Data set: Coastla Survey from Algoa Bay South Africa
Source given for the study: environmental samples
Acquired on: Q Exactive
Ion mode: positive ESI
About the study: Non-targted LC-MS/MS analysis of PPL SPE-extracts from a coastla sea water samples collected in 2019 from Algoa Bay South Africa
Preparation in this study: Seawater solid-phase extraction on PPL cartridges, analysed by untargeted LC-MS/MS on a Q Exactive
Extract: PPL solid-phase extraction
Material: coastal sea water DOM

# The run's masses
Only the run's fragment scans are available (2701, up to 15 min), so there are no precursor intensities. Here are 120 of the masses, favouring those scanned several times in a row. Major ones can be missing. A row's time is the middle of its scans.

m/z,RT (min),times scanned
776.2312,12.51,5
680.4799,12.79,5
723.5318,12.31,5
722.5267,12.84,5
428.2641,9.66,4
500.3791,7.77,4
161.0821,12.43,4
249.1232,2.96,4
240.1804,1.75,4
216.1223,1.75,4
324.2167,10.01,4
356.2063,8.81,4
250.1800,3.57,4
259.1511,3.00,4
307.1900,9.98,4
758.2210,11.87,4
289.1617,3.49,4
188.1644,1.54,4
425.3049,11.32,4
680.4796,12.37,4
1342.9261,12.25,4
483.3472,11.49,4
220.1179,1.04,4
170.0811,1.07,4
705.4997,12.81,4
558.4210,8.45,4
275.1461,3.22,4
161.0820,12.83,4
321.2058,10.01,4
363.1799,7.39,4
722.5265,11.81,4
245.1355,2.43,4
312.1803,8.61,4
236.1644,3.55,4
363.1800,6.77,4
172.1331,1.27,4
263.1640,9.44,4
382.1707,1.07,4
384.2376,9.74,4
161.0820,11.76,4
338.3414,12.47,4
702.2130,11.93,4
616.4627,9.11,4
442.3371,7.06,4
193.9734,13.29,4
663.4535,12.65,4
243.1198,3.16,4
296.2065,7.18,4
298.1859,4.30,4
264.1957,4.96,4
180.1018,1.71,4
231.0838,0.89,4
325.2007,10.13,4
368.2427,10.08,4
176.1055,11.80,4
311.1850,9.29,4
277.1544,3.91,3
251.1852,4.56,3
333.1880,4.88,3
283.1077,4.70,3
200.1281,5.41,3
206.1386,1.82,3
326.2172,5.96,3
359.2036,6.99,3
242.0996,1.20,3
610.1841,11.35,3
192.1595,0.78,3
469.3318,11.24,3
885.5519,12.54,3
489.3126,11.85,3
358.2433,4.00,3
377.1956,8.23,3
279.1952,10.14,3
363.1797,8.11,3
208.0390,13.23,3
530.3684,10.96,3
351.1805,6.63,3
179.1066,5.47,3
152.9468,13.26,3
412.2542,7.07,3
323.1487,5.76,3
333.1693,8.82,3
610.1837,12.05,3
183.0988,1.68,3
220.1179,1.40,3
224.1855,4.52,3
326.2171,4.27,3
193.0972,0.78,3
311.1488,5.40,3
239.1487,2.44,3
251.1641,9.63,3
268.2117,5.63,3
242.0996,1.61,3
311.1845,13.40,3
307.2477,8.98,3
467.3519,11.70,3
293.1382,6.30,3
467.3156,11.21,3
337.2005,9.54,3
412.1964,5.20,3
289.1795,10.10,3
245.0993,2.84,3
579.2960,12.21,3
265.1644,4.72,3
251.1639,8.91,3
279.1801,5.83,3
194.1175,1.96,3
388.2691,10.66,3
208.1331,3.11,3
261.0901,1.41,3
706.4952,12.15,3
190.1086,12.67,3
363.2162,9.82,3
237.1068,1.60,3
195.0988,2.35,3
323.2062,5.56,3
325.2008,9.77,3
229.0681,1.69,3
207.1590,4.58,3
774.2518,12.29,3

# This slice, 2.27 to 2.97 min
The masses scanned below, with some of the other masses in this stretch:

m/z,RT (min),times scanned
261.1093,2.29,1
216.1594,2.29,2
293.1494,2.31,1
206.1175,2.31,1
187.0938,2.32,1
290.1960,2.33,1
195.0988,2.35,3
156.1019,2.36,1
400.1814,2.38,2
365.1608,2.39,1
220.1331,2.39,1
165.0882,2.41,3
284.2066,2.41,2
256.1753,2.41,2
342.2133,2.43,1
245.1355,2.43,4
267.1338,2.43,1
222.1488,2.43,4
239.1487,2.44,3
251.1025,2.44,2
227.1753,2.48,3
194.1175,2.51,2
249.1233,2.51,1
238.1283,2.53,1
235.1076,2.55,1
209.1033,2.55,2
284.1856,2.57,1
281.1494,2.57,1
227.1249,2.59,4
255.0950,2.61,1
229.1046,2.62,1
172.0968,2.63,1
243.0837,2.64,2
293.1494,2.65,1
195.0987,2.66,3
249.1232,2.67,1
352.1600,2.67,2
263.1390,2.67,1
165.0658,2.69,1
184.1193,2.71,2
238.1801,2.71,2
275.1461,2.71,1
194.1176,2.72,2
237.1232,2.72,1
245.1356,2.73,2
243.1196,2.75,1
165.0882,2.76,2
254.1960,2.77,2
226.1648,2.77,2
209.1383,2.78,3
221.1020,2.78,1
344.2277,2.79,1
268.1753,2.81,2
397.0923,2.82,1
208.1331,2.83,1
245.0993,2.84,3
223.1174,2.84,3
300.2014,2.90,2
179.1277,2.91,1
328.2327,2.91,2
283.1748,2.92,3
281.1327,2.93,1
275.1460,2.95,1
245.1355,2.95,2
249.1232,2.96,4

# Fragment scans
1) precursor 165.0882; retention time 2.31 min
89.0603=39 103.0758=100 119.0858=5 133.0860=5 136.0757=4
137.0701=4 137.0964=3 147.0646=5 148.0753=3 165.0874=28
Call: By mass alone: 103.0758 C5H11O2+. No confident formula. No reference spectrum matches.

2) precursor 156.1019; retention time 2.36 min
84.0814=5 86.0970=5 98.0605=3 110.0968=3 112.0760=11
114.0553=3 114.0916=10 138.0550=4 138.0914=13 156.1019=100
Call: Composition C8H14NO2+; not identified further.
Assigned peaks: 156.1019: C8H14NO2+ precursor | 138.0914: C8H12NO+ (loss of H2O) | 114.0916: C6H12NO+ (loss of C2H2O) | 114.0553: C5H8NO2+ (loss of C3H6) | 112.0760: C6H10NO+ (loss of C2H4O) | 110.0968: C7H12N+ (loss of CH2O2) | 98.0605: C5H8NO+ (loss of C3H6O) | 86.0970: C5H12N+ (loss of C3H2O2) | 84.0814: C5H10N+ (loss of C3H4O2)

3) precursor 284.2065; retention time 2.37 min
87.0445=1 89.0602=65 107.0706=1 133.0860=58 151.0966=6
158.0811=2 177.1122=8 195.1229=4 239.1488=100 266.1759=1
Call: Tentatively 3,6,9,12,15-Pentaoxaheptadecan-1-ol, CCOCCOCCOCCOCCOCCO (C12H26O6, [M+NH4]+). Likely class: Organooxygen compounds.
Assigned peaks: 239.1488: C10H23O6+ (loss of C2H7N) | 195.1229: C8H19O5+ (loss of C4H11NO) | 151.0966: C6H15O4+ | 89.0602: C4H9O2+
Chance of each structure for C12H26O6 [M+NH4]+: 3,6,9,12,15-Pentaoxaheptadecan-1-ol, CCOCCOCCOCCOCCOCCO (55%) | none of these (45%)

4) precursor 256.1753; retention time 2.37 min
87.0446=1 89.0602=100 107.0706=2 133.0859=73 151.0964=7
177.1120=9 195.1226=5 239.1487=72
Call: [M+NH4]+ of C10H22O6: pentaethylene glycol, OCCOCCOCCOCCOCCO. Likely class: Organooxygen compounds.
Assigned peaks: 239.1487: C10H23O6+ (loss of NH3) | 195.1226: C8H19O5+ (loss of C2H7NO) | 177.1120: C8H17O4+ | 151.0964: C6H15O4+ | 89.0602: C4H9O2+
Chance of each structure for C10H22O6 [M+NH4]+: pentaethylene glycol, OCCOCCOCCOCCOCCO (91%) | none of these (9%)

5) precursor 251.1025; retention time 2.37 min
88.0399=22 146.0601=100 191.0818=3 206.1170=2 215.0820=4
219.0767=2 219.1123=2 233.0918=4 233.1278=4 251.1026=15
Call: Ion C12H15N2O4+, likely [M+H]+ of C12H14N2O4; structure open.
Assigned peaks: 251.1026: C12H15N2O4+ precursor | 146.0601: C9H8NO+ | 88.0399: C3H6NO2+
Chance of each structure for C12H14N2O4 [M+H]+: COC(=O)C(N)CC1(O)C(=O)Nc2ccccc21 (in silico) (10%) | none of these (90%)

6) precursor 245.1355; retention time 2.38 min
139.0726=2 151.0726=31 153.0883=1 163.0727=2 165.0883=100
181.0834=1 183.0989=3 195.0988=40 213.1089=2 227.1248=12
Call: Ion C8H17N6O3+, likely [M+H]+ of C8H16N6O3; structure open.
Assigned peaks: 227.1248: C8H15N6O2+ (loss of H2O) | 195.0988: C7H11N6O+ | 165.0883: C6H9N6+

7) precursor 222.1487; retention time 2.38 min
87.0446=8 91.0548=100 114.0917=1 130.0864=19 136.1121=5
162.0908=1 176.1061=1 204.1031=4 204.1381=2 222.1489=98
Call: Composition C13H20NO2+; not identified further.
Assigned peaks: 222.1489: C13H20NO2+ precursor | 136.1121: C9H14N+ (loss of C4H6O2) | 130.0864: C6H12NO2+ (loss of C7H8) | 91.0548: C7H7+ | 87.0446: C4H7O2+

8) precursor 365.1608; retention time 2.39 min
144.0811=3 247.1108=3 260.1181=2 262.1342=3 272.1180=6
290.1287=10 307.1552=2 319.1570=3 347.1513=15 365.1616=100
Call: Ion C20H21N4O3+, likely [M+H]+ of C20H20N4O3; structure open.
Assigned peaks: 365.1616: C20H21N4O3+ precursor | 347.1513: C20H19N4O2+ (loss of H2O) | 307.1552: C18H19N4O+ (loss of C2H2O2) | 290.1287: C18H16N3O+ (loss of C2H5NO2) | 272.1180: C18H14N3+ (loss of C2H7NO3) | 262.1342: C17H16N3+ | 260.1181: C17H14N3+ | 144.0811: C10H10N+

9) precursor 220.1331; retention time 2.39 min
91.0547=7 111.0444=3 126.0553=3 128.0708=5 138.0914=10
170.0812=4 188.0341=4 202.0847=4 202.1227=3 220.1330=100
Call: Composition C13H18NO2+; not identified further.
Assigned peaks: 220.1330: C13H18NO2+ precursor | 202.1227: C13H16NO+ (loss of H2O) | 138.0914: C8H12NO+ (loss of C5H6O) | 128.0708: C6H10NO2+ (loss of C7H8) | 126.0553: C6H8NO2+ (loss of C7H10) | 111.0444: C6H7O2+ | 91.0547: C7H7+

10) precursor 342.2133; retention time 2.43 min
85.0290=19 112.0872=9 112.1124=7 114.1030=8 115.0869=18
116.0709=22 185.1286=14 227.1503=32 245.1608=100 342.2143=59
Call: Ion C15H28N5O4+, likely [M+H]+ of C15H27N5O4; structure open.
Assigned peaks: 342.2143: C15H28N5O4+ precursor | 245.1608: C10H21N4O3+ (loss of C5H7NO) | 227.1503: C10H19N4O2+ | 185.1286: C9H17N2O2+ | 116.0709: C5H10NO2+ | 115.0869: C5H11N2O+ | 114.1030: C5H12N3+ | 112.1124: C7H14N+ | 112.0872: C5H10N3+ | 85.0290: C4H5O2+

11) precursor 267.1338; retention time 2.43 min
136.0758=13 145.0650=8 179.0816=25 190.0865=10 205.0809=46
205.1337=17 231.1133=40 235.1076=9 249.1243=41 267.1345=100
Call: Ion C13H19N2O4+, likely [M+H]+ of C13H18N2O4; structure open.
Assigned peaks: 267.1345: C13H19N2O4+ precursor | 249.1243: C13H17N2O3+ (loss of H2O) | 235.1076: C12H15N2O3+ (loss of CH4O) | 231.1133: C13H15N2O2+ (loss of 2 H2O) | 205.1337: C12H17N2O+ (loss of CH2O3) | 190.0865: C11H12NO2+ (loss of C2H7NO2) | 179.0816: C9H11N2O2+ (loss of C4H8O2) | 145.0650: C10H9O+ | 136.0758: C8H10NO+

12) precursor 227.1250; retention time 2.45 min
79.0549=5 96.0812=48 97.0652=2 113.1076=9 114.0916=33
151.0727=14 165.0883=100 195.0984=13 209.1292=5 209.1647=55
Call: Tentative composition C8H15N6O2+. This ion alone may not settle the call.
Assigned peaks: 195.0984: C7H11N6O+ (loss of CH4O) | 165.0883: C6H9N6+ (loss of C2H6O2) | 113.1076: C6H13N2+

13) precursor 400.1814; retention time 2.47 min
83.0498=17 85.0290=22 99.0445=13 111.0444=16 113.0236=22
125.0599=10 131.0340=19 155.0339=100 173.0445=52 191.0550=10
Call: Ion C15H30NO11+, likely [M+NH4]+ of C15H26O11; structure open. Likely class: Organooxygen compounds.
Assigned peaks: 191.0550: C7H11O6+ | 173.0445: C7H9O5+ | 155.0339: C7H7O4+ | 131.0340: C5H7O4+ | 125.0599: C7H9O2+ | 113.0236: C5H5O3+ | 111.0444: C6H7O2+ | 99.0445: C5H7O2+ | 85.0290: C4H5O2+ | 83.0498: C5H7O+

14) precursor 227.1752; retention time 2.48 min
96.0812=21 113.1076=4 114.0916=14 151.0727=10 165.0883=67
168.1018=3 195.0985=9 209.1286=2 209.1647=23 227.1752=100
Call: Tentative composition C12H23N2O2+. This scan alone may not settle the call.

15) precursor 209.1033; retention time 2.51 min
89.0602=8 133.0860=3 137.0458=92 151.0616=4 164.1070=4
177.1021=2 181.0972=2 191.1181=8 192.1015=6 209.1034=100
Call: Tentative composition C9H13N4O2+.
Assigned peaks: 209.1034: C9H13N4O2+ precursor | 151.0616: C6H7N4O+ (loss of C3H6O) | 137.0458: C5H5N4O+ (loss of C4H8O)

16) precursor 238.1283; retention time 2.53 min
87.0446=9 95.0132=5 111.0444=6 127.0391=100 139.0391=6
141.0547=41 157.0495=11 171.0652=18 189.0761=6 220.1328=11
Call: Ion C9H20NO6+, likely [M+NH4]+ of C9H16O6; structure open.
Assigned peaks: 189.0761: C8H13O5+ | 171.0652: C8H11O4+ | 157.0495: C7H9O4+ | 141.0547: C7H9O3+ | 139.0391: C7H7O3+ | 127.0391: C6H7O3+ | 111.0444: C6H7O2+ | 95.0132: C5H3O2+ | 87.0446: C4H7O2+

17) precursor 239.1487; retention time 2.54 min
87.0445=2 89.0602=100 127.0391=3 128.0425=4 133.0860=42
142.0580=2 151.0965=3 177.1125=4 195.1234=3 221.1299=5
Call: Appears at about the same time as scan 4, and the two masses fit one molecule, C10H22O6, as [M+NH4]+ there and [M+H]+ here. Likely pentaethylene glycol, OCCOCCOCCOCCOCCO (C10H22O6, [M+H]+). Likely class: Organooxygen compounds.
Assigned peaks: 89.0602: C4H9O2+
Chance of each structure for C10H22O6 [M+H]+: pentaethylene glycol, OCCOCCOCCOCCOCCO (84%) | none of these (16%)

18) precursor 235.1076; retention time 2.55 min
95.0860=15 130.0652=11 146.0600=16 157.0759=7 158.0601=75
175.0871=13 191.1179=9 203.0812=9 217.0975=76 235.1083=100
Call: Composition C12H15N2O3+; not identified further.
Assigned peaks: 235.1083: C12H15N2O3+ precursor | 217.0975: C12H13N2O2+ (loss of H2O) | 203.0812: C11H11N2O2+ (loss of CH4O) | 191.1179: C11H15N2O+ (loss of CO2) | 175.0871: C10H11N2O+ (loss of C2H4O2) | 158.0601: C10H8NO+ (loss of C2H7NO2) | 157.0759: C10H9N2+ (loss of C2H6O3) | 146.0600: C9H8NO+ (loss of C3H7NO2) | 130.0652: C9H8N+ | 95.0860: C7H11+

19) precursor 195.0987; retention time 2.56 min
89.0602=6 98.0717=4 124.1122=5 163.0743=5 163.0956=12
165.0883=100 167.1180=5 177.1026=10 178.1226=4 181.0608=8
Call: Tentative composition C9H16NaO3+. The call may need more than this one scan.
Assigned peaks: 165.0883: C8H14NaO2+ (loss of CH2O) | 89.0602: C4H9O2+

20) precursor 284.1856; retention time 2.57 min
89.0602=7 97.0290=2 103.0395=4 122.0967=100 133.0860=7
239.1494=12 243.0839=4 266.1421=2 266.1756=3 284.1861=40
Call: Composition C15H26NO4+; not identified further. Likely class: Pyrrolizines.
Assigned peaks: 284.1861: C15H26NO4+ precursor | 122.0967: C8H12N+

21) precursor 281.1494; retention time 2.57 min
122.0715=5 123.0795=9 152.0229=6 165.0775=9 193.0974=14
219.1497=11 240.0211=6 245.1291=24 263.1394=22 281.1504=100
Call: Composition C14H21N2O4+; not identified further.
Assigned peaks: 281.1504: C14H21N2O4+ precursor | 263.1394: C14H19N2O3+ (loss of H2O) | 245.1291: C14H17N2O2+ (loss of 2 H2O) | 219.1497: C13H19N2O+ (loss of CH2O3) | 193.0974: C10H13N2O2+ (loss of C4H8O2) | 123.0795: C8H11O+

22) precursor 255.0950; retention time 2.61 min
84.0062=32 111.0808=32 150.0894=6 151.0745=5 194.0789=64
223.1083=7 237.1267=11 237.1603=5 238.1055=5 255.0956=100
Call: Ion C9H16N2NaO5+, likely [M+Na]+ of C9H16N2O5; structure open.
Assigned peaks: 255.0956: C9H16N2NaO5+ precursor | 194.0789: C8H13NNaO3+ (loss of CH3NO2) | 150.0894: C7H13NNaO+ | 111.0808: C7H11O+ | 84.0062: CH3NNaO2+

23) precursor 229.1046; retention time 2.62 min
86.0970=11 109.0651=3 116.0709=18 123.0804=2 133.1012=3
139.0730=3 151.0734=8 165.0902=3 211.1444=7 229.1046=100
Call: No confident formula. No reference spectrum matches.

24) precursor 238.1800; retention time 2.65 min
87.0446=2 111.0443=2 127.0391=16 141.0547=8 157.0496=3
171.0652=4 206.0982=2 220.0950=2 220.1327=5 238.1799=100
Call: Tentative composition C14H24NO2+. The call may need more than this one scan.

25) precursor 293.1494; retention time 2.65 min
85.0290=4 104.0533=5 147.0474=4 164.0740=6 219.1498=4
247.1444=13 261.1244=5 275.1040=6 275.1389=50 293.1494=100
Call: Ion C15H21N2O4+, likely [M+H]+ of C15H20N2O4; structure open.
Assigned peaks: 293.1494: C15H21N2O4+ precursor | 275.1389: C15H19N2O3+ (loss of H2O) | 261.1244: C14H17N2O3+ (loss of CH4O) | 247.1444: C14H19N2O2+ (loss of CH2O2) | 219.1498: C13H19N2O+ (loss of C2H2O3) | 85.0290: C4H5O2+

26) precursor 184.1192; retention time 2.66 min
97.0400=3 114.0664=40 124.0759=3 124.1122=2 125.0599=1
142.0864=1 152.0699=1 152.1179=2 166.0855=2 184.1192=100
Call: Tentatively Simazine-2-hydroxy, CCNc1nc(O)nc(NCC)n1 (C7H13N5O, [M+H]+). Likely class: Triazines.
Assigned peaks: 184.1192: C7H14N5O+ precursor | 114.0664: C4H8N3O+ (loss of C3H6N2) | 97.0400: C4H5N2O+ (loss of C3H9N3)
Chance of each structure for C7H13N5O [M+H]+: Simazine-2-hydroxy, CCNc1nc(O)nc(NCC)n1 (53%) | none of these (47%)

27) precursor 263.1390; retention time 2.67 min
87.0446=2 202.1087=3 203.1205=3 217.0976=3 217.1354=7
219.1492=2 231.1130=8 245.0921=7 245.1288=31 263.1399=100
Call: Tentative composition C14H19N2O3+.
Assigned peaks: 263.1399: C14H19N2O3+ precursor | 245.1288: C14H17N2O2+ (loss of H2O) | 231.1130: C13H15N2O2+ (loss of CH4O) | 219.1492: C13H19N2O+ (loss of CO2) | 217.0976: C12H13N2O2+ (loss of C2H6O) | 87.0446: C4H7O2+

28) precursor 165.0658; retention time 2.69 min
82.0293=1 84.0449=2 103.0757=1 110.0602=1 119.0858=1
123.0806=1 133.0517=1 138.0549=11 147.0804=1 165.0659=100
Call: Likely ricinine, COc1ccn(C)c(=O)c1C#N (C8H8N2O2, [M+H]+). Likely class: Pyridines and derivatives.
Assigned peaks: 165.0659: C8H9N2O2+ precursor | 138.0549: C7H8NO2+ (loss of HCN) | 110.0602: C6H8NO+ (loss of C2HNO) | 84.0449: C4H6NO+ (loss of C4H3NO) | 82.0293: C4H4NO+ (loss of C4H5NO)
Chance of each structure for C8H8N2O2 [M+H]+: ricinine, COc1ccn(C)c(=O)c1C#N (77%) | none of these (23%)

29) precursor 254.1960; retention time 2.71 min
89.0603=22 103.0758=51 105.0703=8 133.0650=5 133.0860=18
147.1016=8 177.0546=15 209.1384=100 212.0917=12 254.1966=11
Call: Ion C11H28NO5+, likely [M+NH4]+ of C11H24O5; structure open. Likely class: Organooxygen compounds.
Assigned peaks: 254.1966: C11H28NO5+ precursor | 209.1384: C9H21O5+ (loss of C2H7N) | 105.0703: C8H9+ | 103.0758: C5H11O2+ | 89.0603: C4H9O2+
Chance of each structure for C11H24O5 [M+NH4]+: 1-[2-[2-(2-ethoxyethoxy)ethoxy]ethoxy]-2-methoxyethane, CCOCCOCCOCCOCCOC (21%) | none of these (79%)

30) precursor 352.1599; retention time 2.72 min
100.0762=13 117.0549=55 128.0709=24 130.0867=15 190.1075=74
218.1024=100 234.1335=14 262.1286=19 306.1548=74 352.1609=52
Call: Composition C14H26NO9+; not identified further. Likely class: Carboxylic acids and derivatives.
Assigned peaks: 352.1609: C14H26NO9+ precursor | 306.1548: C13H24NO7+ (loss of CH2O2) | 262.1286: C11H20NO6+ (loss of C3H6O3) | 234.1335: C10H20NO5+ | 218.1024: C9H16NO5+ | 190.1075: C8H16NO4+ | 130.0867: C6H12NO2+ | 128.0709: C6H10NO2+ | 117.0549: C5H9O3+ | 100.0762: C5H10NO+

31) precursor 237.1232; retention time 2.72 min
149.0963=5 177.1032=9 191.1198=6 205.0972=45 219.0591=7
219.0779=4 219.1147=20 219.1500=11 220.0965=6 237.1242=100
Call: Composition C12H17N2O3+; not identified further.
Assigned peaks: 237.1242: C12H17N2O3+ precursor | 220.0965: C12H14NO3+ (loss of NH3) | 205.0972: C11H13N2O2+ (loss of CH4O) | 177.1032: C10H13N2O+ (loss of C2H4O2) | 149.0963: C10H13O+ (loss of C2H4N2O2)

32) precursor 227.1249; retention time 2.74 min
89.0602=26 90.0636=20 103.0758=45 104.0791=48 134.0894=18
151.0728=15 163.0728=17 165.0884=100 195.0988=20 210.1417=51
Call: Tentative composition C8H15N6O2+. This ion alone may not settle the call.
Assigned peaks: 195.0988: C7H11N6O+ (loss of CH4O) | 165.0884: C6H9N6+ (loss of C2H6O2) | 163.0728: C6H7N6+

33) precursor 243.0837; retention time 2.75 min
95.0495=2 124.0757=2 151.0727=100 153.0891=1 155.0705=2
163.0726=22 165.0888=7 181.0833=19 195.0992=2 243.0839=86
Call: Tentative composition C9H16NaO6+. This ion alone may not settle the call.
Assigned peaks: 243.0839: C9H16NaO6+ precursor | 181.0833: C8H14NaO3+ (loss of CH2O3) | 165.0888: C8H14NaO2+ (loss of CH2O4) | 163.0726: C8H12NaO2+ (loss of CH4O4) | 151.0727: C7H12NaO2+ (loss of C2H4O4)

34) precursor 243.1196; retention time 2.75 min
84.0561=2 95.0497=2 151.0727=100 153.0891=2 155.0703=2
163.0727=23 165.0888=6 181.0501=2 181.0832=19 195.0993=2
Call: Tentative composition C8H15N6O3+.
Assigned peaks: 181.0832: C6H9N6O+ (loss of C2H6O2) | 165.0888: C6H9N6+ (loss of C2H6O3) | 163.0727: C6H7N6+

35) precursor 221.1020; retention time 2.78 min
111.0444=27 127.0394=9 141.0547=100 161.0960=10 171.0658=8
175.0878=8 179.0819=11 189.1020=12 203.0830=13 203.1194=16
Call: Tentative composition C9H17O6+.
Assigned peaks: 171.0658: C8H11O4+ | 141.0547: C7H9O3+ | 127.0394: C6H7O3+ | 111.0444: C6H7O2+

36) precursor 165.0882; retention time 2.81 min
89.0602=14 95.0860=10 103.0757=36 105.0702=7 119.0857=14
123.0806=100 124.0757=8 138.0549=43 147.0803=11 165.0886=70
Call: Composition C6H9N6+; not identified further. This scan alone may not settle the call.

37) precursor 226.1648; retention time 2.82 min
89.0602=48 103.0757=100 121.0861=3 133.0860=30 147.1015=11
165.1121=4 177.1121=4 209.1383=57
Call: Likely COCCOCCOCCOCCO (C9H20O5, [M+NH4]+).
Assigned peaks: 209.1383: C9H21O5+ (loss of NH3) | 165.1121: C7H17O4+ (loss of C2H7NO) | 147.1015: C7H15O3+ | 103.0757: C5H11O2+ | 89.0602: C4H9O2+
Chance of each structure for C9H20O5 [M+NH4]+: COCCOCCOCCOCCO (81%) | none of these (19%)

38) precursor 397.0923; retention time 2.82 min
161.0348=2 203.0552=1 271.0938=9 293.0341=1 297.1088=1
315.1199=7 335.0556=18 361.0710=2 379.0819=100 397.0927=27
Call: Mass differences fit H2O to 379.0819. Ranked ion formulas (unconfirmed): C19H17ClF3N2O2+ 0.73. Top candidate: [M+H]+ of C19H16ClF3N2O2. If C19H17ClF3N2O2+: fragment formulas: 379.0819 C19H15ClF3N2O+, 335.0556 C17H11ClF3N2+, 315.1199 C19H17F2O2+. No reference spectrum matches.

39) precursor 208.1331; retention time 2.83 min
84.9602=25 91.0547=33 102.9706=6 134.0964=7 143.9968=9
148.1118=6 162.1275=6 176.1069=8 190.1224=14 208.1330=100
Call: Composition C12H18NO2+; not identified further.
Assigned peaks: 208.1330: C12H18NO2+ precursor | 190.1224: C12H16NO+ (loss of H2O) | 176.1069: C11H14NO+ (loss of CH4O) | 162.1275: C11H16N+ (loss of CH2O2) | 148.1118: C10H14N+ (loss of C2H4O2) | 134.0964: C9H12N+ (loss of C3H6O2) | 91.0547: C7H7+

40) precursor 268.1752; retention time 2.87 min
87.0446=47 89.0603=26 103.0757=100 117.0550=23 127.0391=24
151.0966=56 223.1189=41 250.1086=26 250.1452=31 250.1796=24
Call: Tentative composition C11H26NO6+.
Assigned peaks: 151.0966: C6H15O4+ | 127.0391: C6H7O3+ | 117.0550: C5H9O3+ | 103.0757: C5H11O2+ | 89.0603: C4H9O2+ | 87.0446: C4H7O2+

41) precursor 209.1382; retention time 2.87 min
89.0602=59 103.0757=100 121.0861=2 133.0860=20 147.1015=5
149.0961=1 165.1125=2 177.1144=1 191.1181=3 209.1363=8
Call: Elutes with scan 37, and together they fit one molecule, C9H20O5, as [M+NH4]+ there and [M+H]+ here. Likely COCCOCCOCCOCCO (C9H20O5, [M+H]+). Likely class: Organooxygen compounds.
Assigned peaks: 209.1363: C9H21O5+ precursor | 147.1015: C7H15O3+ (loss of C2H6O2) | 103.0757: C5H11O2+ | 89.0602: C4H9O2+
Chance of each structure for C9H20O5 [M+H]+: COCCOCCOCCOCCO (82%) | none of these (18%)

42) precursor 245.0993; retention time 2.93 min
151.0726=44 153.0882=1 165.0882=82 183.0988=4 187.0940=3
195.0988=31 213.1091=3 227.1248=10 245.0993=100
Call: Ion C9H18NaO6+, likely [M+Na]+ of C9H18O6; structure open. Likely class: Carboxylic acids and derivatives. This ion alone may not settle the call.
Assigned peaks: 245.0993: C9H18NaO6+ precursor | 183.0988: C8H16NaO3+ (loss of CH2O3) | 165.0882: C8H14NaO2+ (loss of CH4O4) | 151.0726: C7H12NaO2+ (loss of C2H6O4)

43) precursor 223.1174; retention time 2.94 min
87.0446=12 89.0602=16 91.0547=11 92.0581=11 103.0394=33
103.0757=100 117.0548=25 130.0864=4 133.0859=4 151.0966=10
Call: Appears at about the same time as scan 42, and together they fit one molecule, C9H18O6, as [M+Na]+ there and [M+H]+ here. The ion is then C9H19O6+.
Assigned peaks: 151.0966: C6H15O4+ (loss of C3H4O2) | 117.0548: C5H9O3+ | 103.0757: C5H11O2+ | 103.0394: C4H7O3+ | 91.0547: C7H7+ | 89.0602: C4H9O2+ | 87.0446: C4H7O2+

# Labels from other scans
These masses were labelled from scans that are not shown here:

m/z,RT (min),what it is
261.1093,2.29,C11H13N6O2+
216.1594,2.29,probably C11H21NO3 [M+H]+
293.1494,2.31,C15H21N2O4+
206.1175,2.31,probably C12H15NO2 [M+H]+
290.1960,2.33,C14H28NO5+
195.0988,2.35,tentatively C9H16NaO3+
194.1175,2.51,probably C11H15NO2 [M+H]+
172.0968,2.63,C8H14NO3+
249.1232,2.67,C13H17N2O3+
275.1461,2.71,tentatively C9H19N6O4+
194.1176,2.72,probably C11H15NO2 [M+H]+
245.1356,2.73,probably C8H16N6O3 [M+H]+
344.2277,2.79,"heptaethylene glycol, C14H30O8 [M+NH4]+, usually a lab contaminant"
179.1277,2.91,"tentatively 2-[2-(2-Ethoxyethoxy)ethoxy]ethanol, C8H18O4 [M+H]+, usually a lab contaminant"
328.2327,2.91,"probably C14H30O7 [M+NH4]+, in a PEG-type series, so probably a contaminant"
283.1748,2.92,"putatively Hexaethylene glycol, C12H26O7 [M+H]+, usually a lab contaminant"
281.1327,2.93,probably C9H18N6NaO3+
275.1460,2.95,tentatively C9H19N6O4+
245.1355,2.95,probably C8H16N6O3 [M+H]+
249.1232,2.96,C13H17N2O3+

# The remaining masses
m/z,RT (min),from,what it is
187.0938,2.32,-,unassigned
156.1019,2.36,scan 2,C8H14NO2+
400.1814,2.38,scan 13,probably C15H26O11 [M+NH4]+
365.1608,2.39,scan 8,probably C20H20N4O3 [M+H]+
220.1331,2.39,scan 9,C13H18NO2+
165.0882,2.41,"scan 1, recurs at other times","unassigned (perhaps background, or a peak's tail)"
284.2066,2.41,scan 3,"tentatively 3,6,9,12,15-Pentaoxaheptadecan-1-ol, C12H26O6 [M+NH4]+, usually a lab contaminant"
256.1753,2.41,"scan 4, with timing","probably [M+NH4]+ of the molecule that gives 239.1487 (likely pentaethylene glycol), usually a lab contaminant"
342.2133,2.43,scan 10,probably C15H27N5O4 [M+H]+
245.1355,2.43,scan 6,probably C8H16N6O3 [M+H]+
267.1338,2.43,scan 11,probably C13H18N2O4 [M+H]+
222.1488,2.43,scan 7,C13H20NO2+
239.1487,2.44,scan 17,"likely pentaethylene glycol, C10H22O6 [M+H]+, usually a lab contaminant"
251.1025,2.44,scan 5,probably C12H14N2O4 [M+H]+
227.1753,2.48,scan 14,tentatively C12H23N2O2+
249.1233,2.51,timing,probably [M+H-H2O]+ of the molecule that gives 267.1338 (C13H18N2O4)
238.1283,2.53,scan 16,probably C9H16O6 [M+NH4]+
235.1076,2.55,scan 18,C12H15N2O3+
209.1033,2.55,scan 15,tentatively C9H13N4O2+
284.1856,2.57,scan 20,C15H26NO4+
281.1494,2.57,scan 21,C14H21N2O4+
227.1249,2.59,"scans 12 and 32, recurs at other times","tentatively C8H15N6O2+ (perhaps background, or a peak's tail)"
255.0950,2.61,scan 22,probably C9H16N2O5 [M+Na]+
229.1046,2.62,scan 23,unassigned
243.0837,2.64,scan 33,tentatively C9H16NaO6+
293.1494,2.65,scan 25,probably C15H20N2O4 [M+H]+
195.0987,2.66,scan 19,tentatively C9H16NaO3+
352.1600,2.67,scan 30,C14H26NO9+
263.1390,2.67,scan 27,tentatively C14H19N2O3+
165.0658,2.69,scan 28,"likely ricinine, C8H8N2O2 [M+H]+"
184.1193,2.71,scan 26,"tentatively Simazine-2-hydroxy, C7H13N5O [M+H]+"
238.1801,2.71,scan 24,tentatively C14H24NO2+
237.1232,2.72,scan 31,C12H17N2O3+
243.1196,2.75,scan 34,tentatively C8H15N6O3+
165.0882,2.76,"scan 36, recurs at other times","probably C6H9N6+ (perhaps background, or a peak's tail)"
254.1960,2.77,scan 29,probably C11H24O5 [M+NH4]+
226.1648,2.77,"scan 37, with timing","probably [M+NH4]+ of the molecule that gives 209.1383 (likely COCCOCCOCCOCCO), usually a lab contaminant"
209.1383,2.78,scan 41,"likely COCCOCCOCCOCCO, C9H20O5 [M+H]+, usually a lab contaminant"
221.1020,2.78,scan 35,tentatively C9H17O6+
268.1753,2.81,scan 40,tentatively C11H26NO6+
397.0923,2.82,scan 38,unassigned
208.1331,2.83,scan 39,C12H18NO2+
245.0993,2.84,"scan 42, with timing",probably [M+Na]+ of the molecule that gives 223.1174 (C9H18O6)
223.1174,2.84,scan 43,probably C9H18O6 [M+H]+
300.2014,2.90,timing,"probably [M+NH4]+ of the molecule that gives 283.1748 (putatively Hexaethylene glycol), usually a lab contaminant"

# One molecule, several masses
- At 2.43 min, 2 masses probably come from one molecule, C13H18N2O4: 267.1338 [M+H]+ and 249.1233 [M+H-H2O]+.
- At 2.44 min, 2 masses probably come from one molecule, likely pentaethylene glycol (C10H22O6), usually a lab contaminant: 239.1487 [M+H]+ and 256.1753 [M+NH4]+.
- At 2.78 min, 2 masses probably come from one molecule, likely COCCOCCOCCOCCO (C9H20O5), usually a lab contaminant: 209.1383 [M+H]+ and 226.1648 [M+NH4]+.
- At 2.84 min, 2 masses probably come from one molecule, C9H18O6: 223.1174 [M+H]+ and 245.0993 [M+Na]+.
- At 2.92 min, 2 masses probably come from one molecule, putatively Hexaethylene glycol (C12H26O7), usually a lab contaminant: 283.1748 [M+H]+ and 300.2014 [M+NH4]+.